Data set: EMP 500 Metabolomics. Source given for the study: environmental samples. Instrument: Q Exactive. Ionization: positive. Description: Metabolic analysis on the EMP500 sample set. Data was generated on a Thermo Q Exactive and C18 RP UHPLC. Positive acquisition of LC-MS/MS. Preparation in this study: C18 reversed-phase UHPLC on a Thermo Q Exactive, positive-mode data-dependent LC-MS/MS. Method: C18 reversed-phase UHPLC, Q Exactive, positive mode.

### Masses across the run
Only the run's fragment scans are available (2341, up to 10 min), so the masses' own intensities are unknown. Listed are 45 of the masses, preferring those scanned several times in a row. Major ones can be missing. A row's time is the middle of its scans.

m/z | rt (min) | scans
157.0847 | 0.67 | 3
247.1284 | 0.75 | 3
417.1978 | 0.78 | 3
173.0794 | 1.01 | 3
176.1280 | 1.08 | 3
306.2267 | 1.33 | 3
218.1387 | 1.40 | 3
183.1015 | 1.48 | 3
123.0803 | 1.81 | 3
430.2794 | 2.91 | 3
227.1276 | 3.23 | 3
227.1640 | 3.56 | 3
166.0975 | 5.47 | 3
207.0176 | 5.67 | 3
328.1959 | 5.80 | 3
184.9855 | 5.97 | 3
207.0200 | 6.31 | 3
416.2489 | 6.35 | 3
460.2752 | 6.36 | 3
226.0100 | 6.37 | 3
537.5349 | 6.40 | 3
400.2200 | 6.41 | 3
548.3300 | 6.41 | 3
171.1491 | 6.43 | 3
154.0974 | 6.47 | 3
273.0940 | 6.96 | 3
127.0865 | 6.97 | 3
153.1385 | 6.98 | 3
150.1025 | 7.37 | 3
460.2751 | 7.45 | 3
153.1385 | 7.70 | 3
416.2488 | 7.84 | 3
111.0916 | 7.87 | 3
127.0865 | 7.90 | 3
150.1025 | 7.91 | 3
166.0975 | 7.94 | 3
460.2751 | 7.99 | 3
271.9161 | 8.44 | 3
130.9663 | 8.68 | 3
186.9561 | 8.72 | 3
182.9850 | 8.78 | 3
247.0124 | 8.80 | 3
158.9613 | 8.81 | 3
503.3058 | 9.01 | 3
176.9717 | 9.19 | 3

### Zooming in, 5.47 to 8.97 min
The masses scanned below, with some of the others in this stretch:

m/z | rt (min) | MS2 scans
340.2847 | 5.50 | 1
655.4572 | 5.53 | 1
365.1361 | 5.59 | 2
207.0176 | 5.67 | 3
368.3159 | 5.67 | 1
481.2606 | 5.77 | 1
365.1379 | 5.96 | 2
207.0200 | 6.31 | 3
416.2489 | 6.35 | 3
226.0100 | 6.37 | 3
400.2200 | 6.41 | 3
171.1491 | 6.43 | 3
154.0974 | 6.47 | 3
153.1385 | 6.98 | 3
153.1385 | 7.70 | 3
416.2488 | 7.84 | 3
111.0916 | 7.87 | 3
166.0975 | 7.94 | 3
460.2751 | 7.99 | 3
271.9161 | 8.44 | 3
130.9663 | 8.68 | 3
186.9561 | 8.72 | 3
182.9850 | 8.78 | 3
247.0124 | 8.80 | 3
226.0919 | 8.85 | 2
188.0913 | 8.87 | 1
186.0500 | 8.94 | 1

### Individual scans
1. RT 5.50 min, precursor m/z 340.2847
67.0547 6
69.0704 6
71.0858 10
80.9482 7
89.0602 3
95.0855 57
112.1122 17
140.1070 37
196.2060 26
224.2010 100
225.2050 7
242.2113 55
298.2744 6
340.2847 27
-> Ion C20H38NO3+, likely [M+H]+ of C20H37NO3; structure open.
Assigned peaks: 67.0547: C5H7+; 69.0704: C5H9+; 71.0858: C5H11+; 95.0855: C7H11+; 112.1122: C7H14N+; 140.1070: C8H14NO+; 196.2060: C13H26N+; 224.2010: C14H26NO+; 242.2113: C14H28NO2+ loss of C6H10O; 298.2744: C18H36NO2+ loss of C2H2O; 340.2847: C20H38NO3+ precursor

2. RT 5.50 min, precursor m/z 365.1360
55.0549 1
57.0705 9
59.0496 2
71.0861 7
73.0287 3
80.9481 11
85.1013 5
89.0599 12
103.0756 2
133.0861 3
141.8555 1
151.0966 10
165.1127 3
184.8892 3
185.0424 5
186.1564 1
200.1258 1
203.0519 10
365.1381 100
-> Tentatively Di(propylene glycol) dibenzoate, CC(COCC(C)OC(=O)c1ccccc1)OC(=O)c1ccccc1 or a related isomer (C20H22O5, [M+Na]+). This ion alone may not settle the call.
Assigned peaks: 55.0549: C4H7+; 57.0705: C4H9+; 59.0496: C3H7O+; 71.0861: C5H11+; 73.0287: C3H5O2+; 85.1013: C6H13+; 103.0756: C5H11O2+; 151.0966: C6H15O4+; 185.0424: C6H10NaO5+; 365.1381: C20H22NaO5+ precursor

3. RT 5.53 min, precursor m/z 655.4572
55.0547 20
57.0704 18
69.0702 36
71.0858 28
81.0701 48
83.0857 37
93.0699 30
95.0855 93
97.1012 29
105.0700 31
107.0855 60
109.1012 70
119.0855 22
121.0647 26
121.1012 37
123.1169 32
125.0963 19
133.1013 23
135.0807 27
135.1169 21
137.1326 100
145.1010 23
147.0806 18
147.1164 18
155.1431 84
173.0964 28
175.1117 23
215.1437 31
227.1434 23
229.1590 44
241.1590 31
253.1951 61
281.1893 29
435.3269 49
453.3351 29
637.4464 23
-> Tentative composition C40H63O7+.
Assigned peaks: 55.0547: C4H7+; 57.0704: C4H9+; 69.0702: C5H9+; 71.0858: C5H11+; 81.0701: C6H9+; 83.0857: C6H11+; 93.0699: C7H9+; 95.0855: C7H11+; 97.1012: C7H13+; 105.0700: C8H9+; 107.0855: C8H11+; 109.1012: C8H13+; 119.0855: C9H11+; 121.0647: C8H9O+; 121.1012: C9H13+; 123.1169: C9H15+; 125.0963: C8H13O+; 133.1013: C10H13+; 135.0807: C9H11O+; 135.1169: C10H15+; 137.1326: C10H17+; 145.1010: C11H13+; 147.0806: C10H11O+; 147.1164: C11H15+; 155.1431: C10H19O+; 173.0964: C12H13O+; 175.1117: C12H15O+; 215.1437: C15H19O+; 227.1434: C16H19O+; 229.1590: C16H21O+; 241.1590: C17H21O+; 253.1951: C19H25+; 281.1893: C20H25O+; 435.3269: C30H43O2+; 453.3351: C30H45O3+; 637.4464: C40H61O6+ loss of H2O

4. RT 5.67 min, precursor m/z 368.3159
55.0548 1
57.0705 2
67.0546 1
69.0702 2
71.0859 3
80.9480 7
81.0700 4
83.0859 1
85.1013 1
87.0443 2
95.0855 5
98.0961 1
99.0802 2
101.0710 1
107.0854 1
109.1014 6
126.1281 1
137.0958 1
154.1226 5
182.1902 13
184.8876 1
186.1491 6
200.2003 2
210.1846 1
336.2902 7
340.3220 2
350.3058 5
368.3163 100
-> The ion is C22H42NO3+.
Assigned peaks: 55.0548: C4H7+; 57.0705: C4H9+; 67.0546: C5H7+; 69.0702: C5H9+; 71.0859: C5H11+; 81.0700: C6H9+; 83.0859: C6H11+; 85.1013: C6H13+; 87.0443: C4H7O2+; 95.0855: C7H11+; 98.0961: C6H12N+; 99.0802: C6H11O+; 107.0854: C8H11+; 109.1014: C8H13+; 126.1281: C8H16N+; 137.0958: C9H13O+; 154.1226: C9H16NO+; 182.1902: C12H24N+; 186.1491: C10H20NO2+; 200.2003: C12H26NO+; 210.1846: C13H24NO+; 336.2902: C21H38NO2+ loss of CH4O; 340.3220: C21H42NO2+ loss of CO; 350.3058: C22H40NO2+ loss of H2O; 368.3163: C22H42NO3+ precursor

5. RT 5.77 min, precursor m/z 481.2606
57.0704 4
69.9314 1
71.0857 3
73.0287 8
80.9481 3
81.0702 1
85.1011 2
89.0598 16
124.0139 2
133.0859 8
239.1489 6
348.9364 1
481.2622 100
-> Tentatively decaethylene glycol, OCCOCCOCCOCCOCCOCCOCCOCCOCCOCCO (C20H42O11, [M+Na]+).
Candidates for C20H42O11 [M+Na]+, with the chance of each: decaethylene glycol, OCCOCCOCCOCCOCCOCCOCCOCCOCCOCCO: 0.68; something else: 0.32
Assigned peaks: 57.0704: C4H9+; 71.0857: C5H11+; 73.0287: C3H5O2+; 81.0702: C6H9+; 85.1011: C6H13+; 89.0598: C4H9O2+; 133.0859: C6H13O3+; 239.1489: C10H23O6+; 481.2622: C20H42NaO11+ precursor

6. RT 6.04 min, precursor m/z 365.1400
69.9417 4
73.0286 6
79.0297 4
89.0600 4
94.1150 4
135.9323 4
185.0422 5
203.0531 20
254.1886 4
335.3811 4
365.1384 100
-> By mass alone: 89.0600 C4H9O2+, 73.0286 C3H5O2+. Commonly read as 89.0600 (polyethylene glycol unit), though other structures fit. No formula scored well. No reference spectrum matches.

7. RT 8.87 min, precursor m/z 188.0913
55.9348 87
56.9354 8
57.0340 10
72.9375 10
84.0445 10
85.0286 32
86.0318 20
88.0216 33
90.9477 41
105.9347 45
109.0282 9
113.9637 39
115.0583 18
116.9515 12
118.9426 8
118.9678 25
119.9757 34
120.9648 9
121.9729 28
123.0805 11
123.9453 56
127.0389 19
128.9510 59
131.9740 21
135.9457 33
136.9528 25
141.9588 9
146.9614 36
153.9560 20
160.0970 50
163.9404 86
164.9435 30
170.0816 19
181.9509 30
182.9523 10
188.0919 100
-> Tentative composition C8H14NO4+. The call may need more than this one scan. Some main peaks are unassigned, so the spectrum may be mixed.

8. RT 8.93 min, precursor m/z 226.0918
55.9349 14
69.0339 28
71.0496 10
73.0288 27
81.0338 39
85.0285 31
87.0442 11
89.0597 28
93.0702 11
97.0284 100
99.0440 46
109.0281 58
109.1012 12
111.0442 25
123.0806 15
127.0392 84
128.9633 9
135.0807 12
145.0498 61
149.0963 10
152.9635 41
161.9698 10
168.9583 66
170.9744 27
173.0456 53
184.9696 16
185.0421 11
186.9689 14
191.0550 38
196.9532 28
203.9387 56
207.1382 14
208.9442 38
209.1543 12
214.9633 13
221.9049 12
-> Ion C7H16NO7+, likely [M+NH4]+ of C7H12O7; structure open.
Candidates for C7H12O7 [M+NH4]+, with the chance of each: [(2R,3R,4S,5R)-2,3,4,5-tetrahydroxy-6-oxohexyl] formate, O=COCC(O)C(O)C(O)C(O)C=O: 0.16; (2,3,4,5,6-pentahydroxycyclohexyl) formate, O=COC1C(O)C(O)C(O)C(O)C1O: 0.10; something else: 0.74
Assigned peaks: 69.0339: C4H5O+; 71.0496: C4H7O+; 73.0288: C3H5O2+; 81.0338: C5H5O+; 85.0285: C4H5O2+; 87.0442: C4H7O2+; 89.0597: C4H9O2+; 97.0284: C5H5O2+; 99.0440: C5H7O2+; 109.0281: C6H5O2+; 111.0442: C6H7O2+; 127.0392: C6H7O3+; 145.0498: C6H9O4+; 191.0550: C7H11O6+ loss of H2O + NH3

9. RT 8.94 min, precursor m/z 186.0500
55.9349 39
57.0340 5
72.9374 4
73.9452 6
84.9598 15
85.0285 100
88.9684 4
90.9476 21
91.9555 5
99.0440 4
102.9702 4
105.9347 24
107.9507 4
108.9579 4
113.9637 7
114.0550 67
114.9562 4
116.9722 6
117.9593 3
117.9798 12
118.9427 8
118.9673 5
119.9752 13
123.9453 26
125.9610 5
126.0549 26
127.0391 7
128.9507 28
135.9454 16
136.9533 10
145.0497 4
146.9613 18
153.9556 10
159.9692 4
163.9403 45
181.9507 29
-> By mass alone: 114.0550 C5H8NO2+, 85.0285 C4H5O2+. No formula scored well. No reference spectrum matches.

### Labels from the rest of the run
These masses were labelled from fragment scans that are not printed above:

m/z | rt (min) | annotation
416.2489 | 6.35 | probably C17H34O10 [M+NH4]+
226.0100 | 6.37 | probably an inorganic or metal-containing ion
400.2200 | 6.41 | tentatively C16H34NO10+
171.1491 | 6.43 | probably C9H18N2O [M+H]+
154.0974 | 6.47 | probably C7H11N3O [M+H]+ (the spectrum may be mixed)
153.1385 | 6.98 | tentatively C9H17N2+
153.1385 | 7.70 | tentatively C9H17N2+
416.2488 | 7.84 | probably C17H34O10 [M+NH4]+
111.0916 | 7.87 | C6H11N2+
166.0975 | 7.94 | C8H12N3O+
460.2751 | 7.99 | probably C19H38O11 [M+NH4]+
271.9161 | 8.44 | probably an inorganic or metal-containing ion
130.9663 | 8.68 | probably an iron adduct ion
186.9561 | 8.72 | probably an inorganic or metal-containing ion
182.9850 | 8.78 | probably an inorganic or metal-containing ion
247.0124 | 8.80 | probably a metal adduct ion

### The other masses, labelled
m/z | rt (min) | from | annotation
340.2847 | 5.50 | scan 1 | probably C20H37NO3 [M+H]+
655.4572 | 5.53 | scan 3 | tentatively C40H63O7+
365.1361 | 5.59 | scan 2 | tentatively Di(propylene glycol) dibenzoate or an isomer, C20H22O5 [M+Na]+, usually a lab contaminant
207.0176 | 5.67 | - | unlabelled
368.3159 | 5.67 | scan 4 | C22H42NO3+
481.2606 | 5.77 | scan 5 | tentatively decaethylene glycol, C20H42O11 [M+Na]+, usually a lab contaminant
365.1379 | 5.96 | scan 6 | unlabelled
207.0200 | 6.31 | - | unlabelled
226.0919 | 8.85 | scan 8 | probably C7H12O7 [M+NH4]+
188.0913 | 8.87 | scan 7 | tentatively C8H14NO4+ (the spectrum may be mixed)
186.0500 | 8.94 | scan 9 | unlabelled